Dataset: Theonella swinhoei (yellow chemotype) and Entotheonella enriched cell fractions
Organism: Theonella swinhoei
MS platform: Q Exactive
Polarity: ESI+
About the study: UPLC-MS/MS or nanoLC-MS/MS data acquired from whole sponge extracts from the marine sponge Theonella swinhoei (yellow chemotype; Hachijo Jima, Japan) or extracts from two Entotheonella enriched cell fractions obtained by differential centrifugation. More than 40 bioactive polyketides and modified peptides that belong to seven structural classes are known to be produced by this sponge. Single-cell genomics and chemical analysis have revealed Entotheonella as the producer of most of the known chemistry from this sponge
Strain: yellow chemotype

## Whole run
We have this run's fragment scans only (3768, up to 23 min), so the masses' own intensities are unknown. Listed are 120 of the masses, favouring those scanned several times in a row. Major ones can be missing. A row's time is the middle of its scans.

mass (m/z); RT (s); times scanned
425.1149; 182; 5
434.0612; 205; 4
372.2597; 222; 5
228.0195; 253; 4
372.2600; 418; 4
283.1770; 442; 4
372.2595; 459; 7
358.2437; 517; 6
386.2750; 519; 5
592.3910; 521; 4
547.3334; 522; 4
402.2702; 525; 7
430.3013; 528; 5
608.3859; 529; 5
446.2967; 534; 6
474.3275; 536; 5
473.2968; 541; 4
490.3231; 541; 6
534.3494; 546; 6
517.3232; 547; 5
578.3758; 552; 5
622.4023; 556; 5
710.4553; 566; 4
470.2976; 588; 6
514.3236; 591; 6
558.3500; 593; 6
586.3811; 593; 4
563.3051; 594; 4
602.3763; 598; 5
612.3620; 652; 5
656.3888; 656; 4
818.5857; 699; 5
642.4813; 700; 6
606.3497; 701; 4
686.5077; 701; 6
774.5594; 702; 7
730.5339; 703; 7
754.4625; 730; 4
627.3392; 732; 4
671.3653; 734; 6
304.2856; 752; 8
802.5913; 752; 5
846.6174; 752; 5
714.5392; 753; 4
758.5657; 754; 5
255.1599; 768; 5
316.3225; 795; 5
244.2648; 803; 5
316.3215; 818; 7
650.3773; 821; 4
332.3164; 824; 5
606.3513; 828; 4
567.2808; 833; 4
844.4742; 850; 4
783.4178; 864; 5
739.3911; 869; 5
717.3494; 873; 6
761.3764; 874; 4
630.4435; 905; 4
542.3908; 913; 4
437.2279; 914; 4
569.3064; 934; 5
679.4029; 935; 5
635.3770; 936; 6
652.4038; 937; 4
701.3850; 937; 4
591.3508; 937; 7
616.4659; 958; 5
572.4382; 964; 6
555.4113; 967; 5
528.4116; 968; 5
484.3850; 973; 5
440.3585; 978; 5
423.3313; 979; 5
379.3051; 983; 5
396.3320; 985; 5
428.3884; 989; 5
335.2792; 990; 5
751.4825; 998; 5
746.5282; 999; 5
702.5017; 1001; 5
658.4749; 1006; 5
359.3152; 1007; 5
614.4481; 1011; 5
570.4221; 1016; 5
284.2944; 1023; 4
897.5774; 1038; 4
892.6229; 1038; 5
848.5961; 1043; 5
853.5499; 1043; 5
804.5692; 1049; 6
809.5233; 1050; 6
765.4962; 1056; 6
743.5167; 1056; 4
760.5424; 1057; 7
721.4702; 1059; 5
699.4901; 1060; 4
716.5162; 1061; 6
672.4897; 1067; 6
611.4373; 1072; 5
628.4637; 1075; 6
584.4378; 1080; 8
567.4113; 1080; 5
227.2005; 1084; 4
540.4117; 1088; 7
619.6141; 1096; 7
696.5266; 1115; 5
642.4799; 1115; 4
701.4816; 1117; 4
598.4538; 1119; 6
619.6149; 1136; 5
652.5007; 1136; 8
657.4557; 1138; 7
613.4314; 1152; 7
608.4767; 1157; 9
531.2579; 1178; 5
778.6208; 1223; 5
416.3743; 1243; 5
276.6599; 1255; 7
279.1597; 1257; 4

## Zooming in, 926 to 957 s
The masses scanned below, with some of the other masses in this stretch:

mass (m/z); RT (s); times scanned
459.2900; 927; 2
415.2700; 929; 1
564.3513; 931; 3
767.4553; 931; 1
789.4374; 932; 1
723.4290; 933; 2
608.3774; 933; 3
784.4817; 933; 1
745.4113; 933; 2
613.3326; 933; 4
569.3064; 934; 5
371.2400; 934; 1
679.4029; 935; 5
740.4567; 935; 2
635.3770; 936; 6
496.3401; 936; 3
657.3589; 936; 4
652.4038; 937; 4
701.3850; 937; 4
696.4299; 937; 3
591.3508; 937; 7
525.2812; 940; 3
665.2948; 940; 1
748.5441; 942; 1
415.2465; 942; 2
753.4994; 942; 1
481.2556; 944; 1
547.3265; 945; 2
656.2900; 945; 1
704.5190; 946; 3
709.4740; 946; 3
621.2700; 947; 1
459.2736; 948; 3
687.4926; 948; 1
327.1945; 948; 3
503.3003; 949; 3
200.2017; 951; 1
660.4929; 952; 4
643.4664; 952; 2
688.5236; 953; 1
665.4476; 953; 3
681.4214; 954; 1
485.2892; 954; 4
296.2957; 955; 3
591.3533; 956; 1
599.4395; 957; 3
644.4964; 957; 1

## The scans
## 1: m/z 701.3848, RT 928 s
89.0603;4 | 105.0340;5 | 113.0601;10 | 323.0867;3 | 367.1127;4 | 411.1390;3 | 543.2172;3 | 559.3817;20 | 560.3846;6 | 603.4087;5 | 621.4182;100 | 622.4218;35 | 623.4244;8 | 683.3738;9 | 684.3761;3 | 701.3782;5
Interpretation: Precursor loses HPO3 to 621.4182. Fragments with one fitting formula: 113.0601 C6H9O2+. No formula scored well. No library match.

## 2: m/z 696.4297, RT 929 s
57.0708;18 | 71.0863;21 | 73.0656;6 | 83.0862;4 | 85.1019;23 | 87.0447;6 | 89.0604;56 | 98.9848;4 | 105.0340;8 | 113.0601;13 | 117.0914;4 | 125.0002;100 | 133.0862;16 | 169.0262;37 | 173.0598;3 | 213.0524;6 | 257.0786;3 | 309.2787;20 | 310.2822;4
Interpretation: Fragments with one fitting formula: 113.0601 C6H9O2+, 89.0604 C4H9O2+, 87.0447 C4H7O2+, 85.1019 C6H13+, 73.0656 C4H9O+, 71.0863 C5H11+, 57.0708 C4H9+. No formula scored well. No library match.

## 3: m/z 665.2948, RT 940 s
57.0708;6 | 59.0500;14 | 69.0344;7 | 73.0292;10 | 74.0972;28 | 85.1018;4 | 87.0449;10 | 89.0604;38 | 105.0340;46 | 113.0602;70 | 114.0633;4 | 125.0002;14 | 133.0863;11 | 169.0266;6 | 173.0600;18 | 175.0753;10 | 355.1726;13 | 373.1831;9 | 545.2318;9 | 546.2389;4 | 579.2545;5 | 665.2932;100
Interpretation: Fragments with one fitting formula: 113.0602 C6H9O2+, 89.0604 C4H9O2+, 87.0449 C4H7O2+, 85.1018 C6H13+, 74.0972 C4H12N+, 73.0292 C3H5O2+, 69.0344 C4H5O+, 59.0500 C3H7O+, 57.0708 C4H9+. No formula scored well. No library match.

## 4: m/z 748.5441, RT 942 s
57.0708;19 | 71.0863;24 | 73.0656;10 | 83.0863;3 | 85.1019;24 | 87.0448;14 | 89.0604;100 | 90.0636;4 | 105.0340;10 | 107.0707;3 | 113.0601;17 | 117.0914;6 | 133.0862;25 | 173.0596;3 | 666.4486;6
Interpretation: [M+NH4]+ of C36H74O14; a weak lead is CCCCCCCCCCOCCOCCOCCOCCOCCOCCOCCOCCOCCOCCOCCOCCOCCO or something close to it. Estimated probability 0.59. Likely class: Organooxygen compounds.
Fragment ions:
- 117.0914 C6H13O2+
- 113.0601 C6H9O2+
- 105.0340 C7H5O+
- 89.0604 C4H9O2+
- 87.0448 C4H7O2+
- 85.1019 C6H13+
- 73.0656 C4H9O+
- 71.0863 C5H11+
- 57.0708 C4H9+

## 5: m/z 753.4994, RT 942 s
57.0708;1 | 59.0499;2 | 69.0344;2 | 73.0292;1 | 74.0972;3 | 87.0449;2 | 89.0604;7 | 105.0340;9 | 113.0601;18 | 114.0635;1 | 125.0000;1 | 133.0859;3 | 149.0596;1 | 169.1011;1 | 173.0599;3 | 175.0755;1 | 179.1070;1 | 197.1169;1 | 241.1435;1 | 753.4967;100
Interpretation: Comes out with scan 4, and the two masses fit one molecule, C36H74O14, as [M+NH4]+ there and [M+Na]+ here. [M+Na]+ of C36H74O14; a weak lead is CCCCCCCCCCOCCOCCOCCOCCOCCOCCOCCOCCOCCOCCOCCOCCOCCO or something close to it. Estimated probability 0.55. Likely class: Organooxygen compounds. This ion alone may not settle the call.
Fragment ions:
- 753.4967 precursor
- 241.1435 C13H21O4+
- 179.1070 C11H15O2+
- 175.0755 C11H11O2+
- 173.0599 C11H9O2+
- 169.1011 C13H13+
- 113.0601 C6H9O2+
- 105.0340 C7H5O+
- 89.0604 C4H9O2+
- 87.0449 C4H7O2+
- 73.0292 C3H5O2+
- 69.0344 C4H5O+
- 59.0499 C3H7O+
- 57.0708 C4H9+

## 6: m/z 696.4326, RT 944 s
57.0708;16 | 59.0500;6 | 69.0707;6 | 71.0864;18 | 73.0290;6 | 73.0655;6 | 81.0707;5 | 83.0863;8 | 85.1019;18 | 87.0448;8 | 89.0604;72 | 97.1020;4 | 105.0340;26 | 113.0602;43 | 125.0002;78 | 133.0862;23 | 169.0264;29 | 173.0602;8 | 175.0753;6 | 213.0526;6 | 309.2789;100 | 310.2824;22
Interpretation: Fragments with one fitting formula: 113.0602 C6H9O2+, 89.0604 C4H9O2+, 87.0448 C4H7O2+, 85.1019 C6H13+, 83.0863 C6H11+, 73.0655 C4H9O+, 73.0290 C3H5O2+, 71.0864 C5H11+, 69.0707 C5H9+, 59.0500 C3H7O+, 57.0708 C4H9+. No formula scored well. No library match.

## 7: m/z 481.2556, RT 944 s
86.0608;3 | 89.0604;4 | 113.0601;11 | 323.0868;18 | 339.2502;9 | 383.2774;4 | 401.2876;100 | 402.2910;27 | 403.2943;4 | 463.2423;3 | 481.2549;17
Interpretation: [M+Na]+ of C20H43O9P; a weak lead is CCCCCCCCCCOCCOCCOCCOCCOCCOP(=O)(O)O or something close to it. Estimated probability 0.63. Likely class: Organic phosphoric acids and derivatives.
Fragment ions:
- 481.2549 precursor
- 401.2876 C20H42NaO6+
- 339.2502 C18H36NaO4+
- 323.0868 C10H21NaO8P+
- 113.0601 C6H9O2+
- 89.0604 C4H9O2+

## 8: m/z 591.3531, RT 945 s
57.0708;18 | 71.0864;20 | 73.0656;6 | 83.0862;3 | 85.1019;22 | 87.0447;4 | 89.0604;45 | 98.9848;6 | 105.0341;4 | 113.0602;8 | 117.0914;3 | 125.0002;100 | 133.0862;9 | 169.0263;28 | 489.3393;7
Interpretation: Tentative composition C26H56O12P+. Estimated probability 0.69.
Fragment ions:
- 169.0263 C4H10O5P+
- 125.0002 C2H6O4P+
- 113.0602 C6H9O2+
- 98.9848 H4O4P+
- 89.0604 C4H9O2+
- 87.0447 C4H7O2+
- 85.1019 C6H13+
- 73.0656 C4H9O+
- 71.0864 C5H11+
- 57.0708 C4H9+
Candidates for C26H55O12P [M+H]+, with the chance of each:
- CCCCCCCCCCOCCOCCOCCOCCOCCOCCOCCOCCOP(=O)(O)O (in silico) 0.17
- something else 0.83

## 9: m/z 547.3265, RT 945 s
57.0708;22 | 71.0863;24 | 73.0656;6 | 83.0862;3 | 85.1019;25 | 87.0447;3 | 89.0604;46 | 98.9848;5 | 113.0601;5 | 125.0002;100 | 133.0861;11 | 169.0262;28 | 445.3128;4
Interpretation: Likely formula C24H51O11P ([M+H]+, ion C24H52O11P+). Estimated probability 0.90.
Fragment ions:
- 169.0262 C4H10O5P+
- 125.0002 C2H6O4P+
- 113.0601 C6H9O2+
- 98.9848 H4O4P+
- 89.0604 C4H9O2+
- 85.1019 C6H13+
- 73.0656 C4H9O+
- 71.0863 C5H11+
- 57.0708 C4H9+
Candidates for C24H51O11P [M+H]+, with the chance of each:
- CCCCCCCCCCOCCOCCOCCOCCOCCOCCOCCOP(=O)(O)O (in silico) 0.21
- something else 0.79

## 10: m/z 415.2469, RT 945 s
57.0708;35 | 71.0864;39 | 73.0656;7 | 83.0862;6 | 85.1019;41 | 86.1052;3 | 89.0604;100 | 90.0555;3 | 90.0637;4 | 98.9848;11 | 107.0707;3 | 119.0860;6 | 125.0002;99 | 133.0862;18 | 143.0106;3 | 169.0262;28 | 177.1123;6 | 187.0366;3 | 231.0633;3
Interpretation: Likely CCCCCCCCCCOCCOCCOCCOCCOP(=O)(O)O or a close isomer (C18H39O8P, [M+H]+). Estimated probability 0.72. Likely class: Organic phosphoric acids and derivatives.
Fragment ions:
- 177.1123 C8H17O4+
- 169.0262 C4H10O5P+
- 125.0002 C2H6O4P+
- 119.0860 C9H11+
- 98.9848 H4O4P+
- 89.0604 C4H9O2+
- 85.1019 C6H13+
- 83.0862 C6H11+
- 73.0656 C4H9O+
- 71.0864 C5H11+
- 57.0708 C4H9+

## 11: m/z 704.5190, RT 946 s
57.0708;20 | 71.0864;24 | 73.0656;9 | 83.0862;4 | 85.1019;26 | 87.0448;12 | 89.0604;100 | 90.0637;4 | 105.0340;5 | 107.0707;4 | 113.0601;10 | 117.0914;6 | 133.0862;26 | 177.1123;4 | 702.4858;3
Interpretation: [M+NH4]+ of C34H70O13; a weak lead is CCCCCCCCCCOCCOCCOCCOCCOCCOCCOCCOCCOCCOCCOCCOCCO or something close to it. Estimated probability 0.57. Likely class: Organooxygen compounds.
Fragment ions:
- 117.0914 C6H13O2+
- 113.0601 C6H9O2+
- 107.0707 C4H11O3+
- 105.0340 C7H5O+
- 89.0604 C4H9O2+
- 87.0448 C4H7O2+
- 85.1019 C6H13+
- 73.0656 C4H9O+
- 71.0864 C5H11+
- 57.0708 C4H9+

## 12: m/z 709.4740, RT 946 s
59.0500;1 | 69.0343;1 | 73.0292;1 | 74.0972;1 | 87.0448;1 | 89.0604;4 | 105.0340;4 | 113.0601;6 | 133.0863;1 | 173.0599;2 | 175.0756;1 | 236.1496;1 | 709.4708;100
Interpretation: Comes out with scan 11, and together they fit one molecule, C34H70O13, as [M+NH4]+ there and [M+Na]+ here. [M+Na]+ of C34H70O13; a weak lead is CCCCCCCCCCOCCOCCOCCOCCOCCOCCOCCOCCOCCOCCOCCOCCO or something close to it. Estimated probability 0.50. Likely class: Organooxygen compounds. This ion alone may not settle the call.
Fragment ions:
- 709.4708 precursor
- 175.0756 C11H11O2+
- 173.0599 C11H9O2+
- 113.0601 C6H9O2+
- 105.0340 C7H5O+
- 89.0604 C4H9O2+
- 87.0448 C4H7O2+
- 73.0292 C3H5O2+
- 69.0343 C4H5O+
- 59.0500 C3H7O+

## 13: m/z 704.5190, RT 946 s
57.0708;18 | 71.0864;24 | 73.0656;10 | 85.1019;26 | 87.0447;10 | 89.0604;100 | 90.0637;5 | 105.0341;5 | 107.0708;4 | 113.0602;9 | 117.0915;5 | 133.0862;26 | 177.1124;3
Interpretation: [M+NH4]+ of C34H70O13; a weak lead is CCCCCCCCCCOCCOCCOCCOCCOCCOCCOCCOCCOCCOCCOCCOCCO or something close to it. Estimated probability 0.57. Likely class: Organooxygen compounds.
Fragment ions:
- 117.0915 C6H13O2+
- 113.0602 C6H9O2+
- 105.0341 C7H5O+
- 89.0604 C4H9O2+
- 87.0447 C4H7O2+
- 85.1019 C6H13+
- 73.0656 C4H9O+
- 71.0864 C5H11+
- 57.0708 C4H9+

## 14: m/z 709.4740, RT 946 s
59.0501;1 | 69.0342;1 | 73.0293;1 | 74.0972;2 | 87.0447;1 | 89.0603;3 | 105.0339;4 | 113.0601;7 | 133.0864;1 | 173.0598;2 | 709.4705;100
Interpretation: Elutes with scan 11, and together they fit one molecule, C34H70O13, as [M+NH4]+ there and [M+Na]+ here. [M+Na]+ of C34H70O13; a weak lead is CCCCCCCCCCOCCOCCOCCOCCOCCOCCOCCOCCOCCOCCOCCOCCO or something close to it. Estimated probability 0.51. Likely class: Organooxygen compounds. This ion alone may not settle the call.
Fragment ions:
- 709.4705 precursor
- 173.0598 C11H9O2+
- 113.0601 C6H9O2+
- 105.0339 C7H5O+
- 89.0603 C4H9O2+
- 87.0447 C4H7O2+
- 73.0293 C3H5O2+
- 69.0342 C4H5O+
- 59.0501 C3H7O+

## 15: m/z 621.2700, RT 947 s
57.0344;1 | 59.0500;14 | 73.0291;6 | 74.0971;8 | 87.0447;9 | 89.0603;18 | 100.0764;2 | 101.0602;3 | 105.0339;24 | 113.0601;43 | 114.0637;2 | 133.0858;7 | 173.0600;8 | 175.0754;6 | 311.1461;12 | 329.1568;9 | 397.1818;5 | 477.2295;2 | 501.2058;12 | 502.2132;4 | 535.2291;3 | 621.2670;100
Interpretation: Fragments with one fitting formula: 113.0601 C6H9O2+, 101.0602 C5H9O2+, 89.0603 C4H9O2+, 87.0447 C4H7O2+, 74.0971 C4H12N+, 73.0291 C3H5O2+, 59.0500 C3H7O+. No formula scored well. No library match.

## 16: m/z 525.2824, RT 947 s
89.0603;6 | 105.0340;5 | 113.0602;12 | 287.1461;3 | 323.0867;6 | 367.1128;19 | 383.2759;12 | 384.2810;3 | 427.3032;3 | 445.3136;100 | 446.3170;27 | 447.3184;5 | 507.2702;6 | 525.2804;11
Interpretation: [M+Na]+ of C22H47O10P; a weak lead is CCCCCCCCCCOCCOCCOCCOCCOCCOCCOP(=O)(O)O or something close to it. Estimated probability 0.64.
Fragment ions:
- 525.2804 precursor
- 507.2702 C22H45NaO9P+
- 445.3136 C22H46NaO7+
- 367.1128 C12H25NaO9P+
- 323.0867 C10H21NaO8P+
- 113.0602 C6H9O2+
- 105.0340 C7H5O+
- 89.0603 C4H9O2+

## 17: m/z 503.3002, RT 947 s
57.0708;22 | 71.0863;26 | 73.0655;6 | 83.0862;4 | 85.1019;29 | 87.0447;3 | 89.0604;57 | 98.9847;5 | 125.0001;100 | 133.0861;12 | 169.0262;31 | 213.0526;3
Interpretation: [M+H]+ of C22H47O10P; a weak lead is CCCCCCCCCCOCCOCCOCCOCCOCCOCCOP(=O)(O)O or something close to it. Estimated probability 0.58.
Fragment ions:
- 169.0262 C4H10O5P+
- 125.0001 C2H6O4P+
- 98.9847 H4O4P+
- 89.0604 C4H9O2+
- 85.1019 C6H13+
- 73.0655 C4H9O+
- 71.0863 C5H11+
- 57.0708 C4H9+

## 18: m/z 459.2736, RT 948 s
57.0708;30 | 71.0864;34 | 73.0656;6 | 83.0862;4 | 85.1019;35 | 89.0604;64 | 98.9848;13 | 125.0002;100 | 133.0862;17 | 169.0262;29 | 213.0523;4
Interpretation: Tentative composition C20H44O9P+. Estimated probability 0.83.
Fragment ions:
- 213.0523 C6H14O6P+
- 169.0262 C4H10O5P+
- 125.0002 C2H6O4P+
- 98.9848 H4O4P+
- 89.0604 C4H9O2+
- 85.1019 C6H13+
- 83.0862 C6H11+
- 73.0656 C4H9O+
- 71.0864 C5H11+
- 57.0708 C4H9+

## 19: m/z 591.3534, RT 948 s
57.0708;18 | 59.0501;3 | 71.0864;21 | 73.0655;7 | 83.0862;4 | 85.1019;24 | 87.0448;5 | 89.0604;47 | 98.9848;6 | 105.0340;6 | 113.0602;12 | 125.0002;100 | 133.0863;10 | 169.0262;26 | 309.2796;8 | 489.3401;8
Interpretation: Tentative composition C26H56O12P+. Estimated probability 0.69.
Fragment ions:
- 309.2796 C20H37O2+
- 169.0262 C4H10O5P+
- 125.0002 C2H6O4P+
- 113.0602 C6H9O2+
- 105.0340 C7H5O+
- 98.9848 H4O4P+
- 89.0604 C4H9O2+
- 87.0448 C4H7O2+
- 85.1019 C6H13+
- 73.0655 C4H9O+
- 71.0864 C5H11+
- 57.0708 C4H9+
Candidates for C26H55O12P [M+H]+, with the chance of each:
- CCCCCCCCCCOCCOCCOCCOCCOCCOCCOCCOCCOP(=O)(O)O (in silico) 0.17
- something else 0.83

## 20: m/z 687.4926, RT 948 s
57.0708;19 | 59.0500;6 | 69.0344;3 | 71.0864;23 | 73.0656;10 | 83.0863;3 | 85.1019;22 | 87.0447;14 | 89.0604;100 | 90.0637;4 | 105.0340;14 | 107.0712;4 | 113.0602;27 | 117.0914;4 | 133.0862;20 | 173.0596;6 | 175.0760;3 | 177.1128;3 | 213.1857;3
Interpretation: Elutes with scan 11, and the two masses fit one molecule, C34H70O13, as [M+NH4]+ there and [M+H]+ here. That would make the ion C34H71O13+.
Fragment ions:
- 173.0596 C11H9O2+
- 113.0602 C6H9O2+
- 105.0340 C7H5O+
- 89.0604 C4H9O2+
- 87.0447 C4H7O2+
- 85.1019 C6H13+
- 73.0656 C4H9O+
- 71.0864 C5H11+
- 59.0500 C3H7O+
- 57.0708 C4H9+

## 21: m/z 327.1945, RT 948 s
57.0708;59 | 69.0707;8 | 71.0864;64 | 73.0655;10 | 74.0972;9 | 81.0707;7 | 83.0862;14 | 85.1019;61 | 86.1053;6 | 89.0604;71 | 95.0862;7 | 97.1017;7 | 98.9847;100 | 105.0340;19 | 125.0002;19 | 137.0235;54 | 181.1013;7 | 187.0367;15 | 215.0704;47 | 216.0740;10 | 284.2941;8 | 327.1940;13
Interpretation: Likely 2-(2-decoxyethoxy)ethyl dihydrogen phosphate, CCCCCCCCCCOCCOCCOP(=O)(O)O or a close isomer (C14H31O6P, [M+H]+). Estimated probability 0.70. Likely class: Organic phosphoric acids and derivatives.
Fragment ions:
- 327.1940 precursor
- 187.0367 C4H12O6P+
- 125.0002 C2H6O4P+
- 105.0340 C7H5O+
- 98.9847 H4O4P+
- 97.1017 C7H13+
- 95.0862 C7H11+
- 89.0604 C4H9O2+
- 85.1019 C6H13+
- 83.0862 C6H11+
- 81.0707 C6H9+
- 73.0655 C4H9O+
- 71.0864 C5H11+
- 69.0707 C5H9+
- 57.0708 C4H9+

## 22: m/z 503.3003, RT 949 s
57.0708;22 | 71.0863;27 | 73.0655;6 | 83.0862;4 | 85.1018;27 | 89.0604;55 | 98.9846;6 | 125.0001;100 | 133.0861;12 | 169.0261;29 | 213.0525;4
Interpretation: [M+H]+ of C22H47O10P; a weak lead is CCCCCCCCCCOCCOCCOCCOCCOCCOCCOP(=O)(O)O or something close to it. Estimated probability 0.58.
Fragment ions:
- 213.0525 C6H14O6P+
- 169.0261 C4H10O5P+
- 125.0001 C2H6O4P+
- 98.9846 H4O4P+
- 89.0604 C4H9O2+
- 85.1018 C6H13+
- 83.0862 C6H11+
- 73.0655 C4H9O+
- 71.0863 C5H11+
- 57.0708 C4H9+

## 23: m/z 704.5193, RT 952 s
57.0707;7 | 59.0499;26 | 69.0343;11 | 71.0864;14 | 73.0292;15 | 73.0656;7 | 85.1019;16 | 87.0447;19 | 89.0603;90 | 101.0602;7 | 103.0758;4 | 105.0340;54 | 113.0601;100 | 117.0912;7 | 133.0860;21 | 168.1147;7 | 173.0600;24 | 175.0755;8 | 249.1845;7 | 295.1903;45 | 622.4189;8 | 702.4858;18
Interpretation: Ion formula C38H75NO8P+; adduct and structure open. Estimated probability 0.91. Likely class: Glycerophospholipids. A better scan would help confirm this.
Fragment ions:
- 295.1903 C17H27O4+
- 249.1845 C16H25O2+
- 175.0755 C11H11O2+
- 173.0600 C11H9O2+
- 117.0912 C6H13O2+
- 113.0601 C6H9O2+
- 105.0340 C7H5O+
- 101.0602 C5H9O2+
- 87.0447 C4H7O2+
- 85.1019 C6H13+
- 73.0656 C4H9O+
- 73.0292 C3H5O2+
- 71.0864 C5H11+
- 69.0343 C4H5O+
- 59.0499 C3H7O+
- 57.0707 C4H9+

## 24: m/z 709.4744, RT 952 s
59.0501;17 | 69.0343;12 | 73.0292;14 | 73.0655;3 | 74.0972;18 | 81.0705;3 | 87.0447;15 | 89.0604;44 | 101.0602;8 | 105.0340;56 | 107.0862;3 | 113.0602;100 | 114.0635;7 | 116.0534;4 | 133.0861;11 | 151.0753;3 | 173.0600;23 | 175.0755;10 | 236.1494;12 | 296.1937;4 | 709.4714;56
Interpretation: Elutes with scan 11, and the two masses fit one molecule, C34H70O13, as [M+NH4]+ there and [M+Na]+ here. So this ion is probably C34H70NaO13+.
Fragment ions:
- 709.4714 precursor
- 175.0755 C11H11O2+
- 173.0600 C11H9O2+
- 113.0602 C6H9O2+
- 105.0340 C7H5O+
- 101.0602 C5H9O2+
- 89.0604 C4H9O2+
- 87.0447 C4H7O2+
- 73.0292 C3H5O2+
- 69.0343 C4H5O+
- 59.0501 C3H7O+

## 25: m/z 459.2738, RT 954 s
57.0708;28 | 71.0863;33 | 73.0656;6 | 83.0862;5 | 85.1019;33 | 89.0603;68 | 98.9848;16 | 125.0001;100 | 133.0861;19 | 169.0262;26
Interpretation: Tentative composition C20H44O9P+. Estimated probability 0.83.
Fragment ions:
- 169.0262 C4H10O5P+
- 125.0001 C2H6O4P+
- 98.9848 H4O4P+
- 89.0603 C4H9O2+
- 85.1019 C6H13+
- 83.0862 C6H11+
- 73.0656 C4H9O+
- 71.0863 C5H11+
- 57.0708 C4H9+

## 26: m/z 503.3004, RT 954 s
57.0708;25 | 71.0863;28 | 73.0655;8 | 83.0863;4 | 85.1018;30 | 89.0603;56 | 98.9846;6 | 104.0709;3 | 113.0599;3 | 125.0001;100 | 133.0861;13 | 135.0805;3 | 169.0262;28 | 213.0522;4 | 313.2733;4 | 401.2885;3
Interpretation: [M+H]+ of C22H47O10P; a weak lead is CCCCCCCCCCOCCOCCOCCOCCOCCOCCOP(=O)(O)O or something close to it. Estimated probability 0.58.
Fragment ions:
- 169.0262 C4H10O5P+
- 125.0001 C2H6O4P+
- 98.9846 H4O4P+
- 89.0603 C4H9O2+
- 85.1018 C6H13+
- 83.0863 C6H11+
- 73.0655 C4H9O+
- 71.0863 C5H11+
- 57.0708 C4H9+

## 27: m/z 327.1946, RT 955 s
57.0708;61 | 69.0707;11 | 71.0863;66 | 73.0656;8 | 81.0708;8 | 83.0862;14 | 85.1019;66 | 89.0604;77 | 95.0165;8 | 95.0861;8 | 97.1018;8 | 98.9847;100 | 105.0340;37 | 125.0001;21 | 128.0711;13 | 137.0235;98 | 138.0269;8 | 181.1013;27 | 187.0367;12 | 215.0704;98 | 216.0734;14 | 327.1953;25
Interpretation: [M+H]+ of C14H31O6P; a weak lead is 2-(2-decoxyethoxy)ethyl dihydrogen phosphate, CCCCCCCCCCOCCOCCOP(=O)(O)O or something close to it. A better scan would help confirm this. Estimated probability 0.60.
Fragment ions:
- 327.1953 precursor
- 187.0367 C4H12O6P+
- 125.0001 C2H6O4P+
- 105.0340 C7H5O+
- 98.9847 H4O4P+
- 97.1018 C7H13+
- 95.0861 C7H11+
- 89.0604 C4H9O2+
- 85.1019 C6H13+
- 83.0862 C6H11+
- 81.0708 C6H9+
- 73.0656 C4H9O+
- 71.0863 C5H11+
- 69.0707 C5H9+
- 57.0708 C4H9+

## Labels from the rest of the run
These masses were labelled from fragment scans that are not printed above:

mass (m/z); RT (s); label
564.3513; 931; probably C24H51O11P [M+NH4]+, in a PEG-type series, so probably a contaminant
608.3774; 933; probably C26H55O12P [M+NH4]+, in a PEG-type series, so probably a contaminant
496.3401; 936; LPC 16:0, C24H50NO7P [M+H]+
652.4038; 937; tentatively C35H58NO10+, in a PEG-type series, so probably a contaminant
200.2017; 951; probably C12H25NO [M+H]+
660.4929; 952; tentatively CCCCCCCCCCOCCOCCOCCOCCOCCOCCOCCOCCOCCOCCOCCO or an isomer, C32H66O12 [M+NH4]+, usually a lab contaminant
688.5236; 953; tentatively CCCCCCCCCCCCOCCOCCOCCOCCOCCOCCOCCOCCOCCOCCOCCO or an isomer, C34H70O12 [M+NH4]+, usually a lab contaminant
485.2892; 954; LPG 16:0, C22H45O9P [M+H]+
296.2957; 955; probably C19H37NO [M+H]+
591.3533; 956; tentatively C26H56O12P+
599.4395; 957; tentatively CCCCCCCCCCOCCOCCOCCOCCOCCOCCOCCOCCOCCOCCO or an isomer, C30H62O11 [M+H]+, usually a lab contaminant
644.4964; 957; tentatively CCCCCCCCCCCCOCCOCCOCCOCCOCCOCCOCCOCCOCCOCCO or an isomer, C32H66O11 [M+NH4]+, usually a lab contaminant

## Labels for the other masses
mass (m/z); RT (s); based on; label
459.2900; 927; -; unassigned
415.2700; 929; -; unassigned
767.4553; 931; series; likely a PEG-type polymer or detergent, one of a series with steps of C2H4O
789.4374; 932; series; likely a PEG-type polymer or detergent, one of a series with steps of C2H4O
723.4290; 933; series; likely a PEG-type polymer or detergent, one of a series with steps of C2H4O
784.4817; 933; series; likely a PEG-type polymer or detergent, one of a series with steps of C2H4O
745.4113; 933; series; likely a PEG-type polymer or detergent, one of a series with steps of C2H4O
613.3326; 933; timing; probably [M+Na]+ of the molecule that gives 608.3774 (C26H55O12P), in a PEG-type series, so probably a contaminant
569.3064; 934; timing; probably [M+Na]+ of the molecule that gives 564.3513 (C24H51O11P), in a PEG-type series, so probably a contaminant
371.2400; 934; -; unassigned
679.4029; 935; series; likely a PEG-type polymer or detergent, one of a series with steps of C2H4O
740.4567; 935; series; likely a PEG-type polymer or detergent, one of a series with steps of C2H4O
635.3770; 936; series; likely a PEG-type polymer or detergent, one of a series with steps of C2H4O
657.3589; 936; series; likely a PEG-type polymer or detergent, one of a series with steps of C2H4O
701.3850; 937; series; likely a PEG-type polymer or detergent, one of a series with steps of C2H4O
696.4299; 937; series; likely a PEG-type polymer or detergent, one of a series with steps of C2H4O
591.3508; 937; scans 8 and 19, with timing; probably [M+H]+ of the molecule that gives 608.3774 (C26H55O12P), in a PEG-type series, so probably a contaminant
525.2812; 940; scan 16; tentatively CCCCCCCCCCOCCOCCOCCOCCOCCOCCOP(=O)(O)O or an isomer, C22H47O10P [M+Na]+, usually a lab contaminant
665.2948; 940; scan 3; unassigned
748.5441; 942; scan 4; tentatively CCCCCCCCCCOCCOCCOCCOCCOCCOCCOCCOCCOCCOCCOCCOCCOCCO or an isomer, C36H74O14 [M+NH4]+, usually a lab contaminant
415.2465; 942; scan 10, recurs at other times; likely CCCCCCCCCCOCCOCCOCCOCCOP(=O)(O)O or an isomer, C18H39O8P [M+H]+, usually a lab contaminant (perhaps background, or a peak's tail)
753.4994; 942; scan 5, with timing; probably [M+Na]+ of the molecule that gives 748.5441 (C36H74O14), usually a lab contaminant
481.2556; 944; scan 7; tentatively CCCCCCCCCCOCCOCCOCCOCCOCCOP(=O)(O)O or an isomer, C20H43O9P [M+Na]+, usually a lab contaminant
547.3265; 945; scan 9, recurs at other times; probably C24H51O11P [M+H]+ (perhaps background, or a peak's tail)
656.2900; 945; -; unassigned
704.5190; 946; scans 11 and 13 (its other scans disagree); tentatively CCCCCCCCCCOCCOCCOCCOCCOCCOCCOCCOCCOCCOCCOCCOCCO or an isomer, C34H70O13 [M+NH4]+, usually a lab contaminant
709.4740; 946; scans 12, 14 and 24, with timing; probably [M+Na]+ of the molecule that gives 704.5190 (C34H70O13), usually a lab contaminant
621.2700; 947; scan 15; unassigned
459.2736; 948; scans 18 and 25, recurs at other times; tentatively C20H44O9P+ (perhaps background, or a peak's tail)
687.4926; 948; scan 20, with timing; probably [M+H]+ of the molecule that gives 704.5190 (C34H70O13), usually a lab contaminant
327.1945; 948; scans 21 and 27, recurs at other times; likely 2-(2-decoxyethoxy)ethyl dihydrogen phosphate or an isomer, C14H31O6P [M+H]+ (perhaps background, or a peak's tail)
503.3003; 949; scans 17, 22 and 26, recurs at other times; tentatively CCCCCCCCCCOCCOCCOCCOCCOCCOCCOP(=O)(O)O or an isomer, C22H47O10P [M+H]+, usually a lab contaminant (perhaps background, or a peak's tail)
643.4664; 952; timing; probably [M+H]+ of the molecule that gives 660.4929 (tentatively CCCCCCCCCCOCCOCCOCCOCCOCCOCCOCCOCCOCCOCCOCCO or an isomer), usually a lab contaminant
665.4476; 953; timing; probably [M+Na]+ of the molecule that gives 660.4929 (tentatively CCCCCCCCCCOCCOCCOCCOCCOCCOCCOCCOCCOCCOCCOCCO or an isomer), usually a lab contaminant
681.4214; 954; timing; probably [M+K]+ of the molecule that gives 660.4929 (tentatively CCCCCCCCCCOCCOCCOCCOCCOCCOCCOCCOCCOCCOCCOCCO or an isomer), usually a lab contaminant

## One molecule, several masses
- At 931 s, 2 masses probably come from one molecule, C24H51O11P, in a PEG-type series, so probably a contaminant: 564.3513 [M+NH4]+ and 569.3064 [M+Na]+.
- At 933 s, 3 masses probably come from one molecule, C26H55O12P, in a PEG-type series, so probably a contaminant: 608.3774 [M+NH4]+, 591.3508 [M+H]+ and 613.3326 [M+Na]+.
- At 942 s, 2 masses probably come from one molecule, tentatively CCCCCCCCCCOCCOCCOCCOCCOCCOCCOCCOCCOCCOCCOCCOCCOCCO or an isomer (C36H74O14), usually a lab contaminant: 748.5441 [M+NH4]+ and 753.4994 [M+Na]+.
- At 946 s, 3 masses probably come from one molecule, tentatively CCCCCCCCCCOCCOCCOCCOCCOCCOCCOCCOCCOCCOCCOCCOCCO or an isomer (C34H70O13), usually a lab contaminant: 704.5190 [M+NH4]+, 687.4926 [M+H]+ and 709.4740 [M+Na]+.
- At 952 s, 4 masses probably come from one molecule, tentatively CCCCCCCCCCOCCOCCOCCOCCOCCOCCOCCOCCOCCOCCOCCO or an isomer (C32H66O12), usually a lab contaminant: 660.4929 [M+NH4]+, 643.4664 [M+H]+, 665.4476 [M+Na]+ and 681.4214 [M+K]+.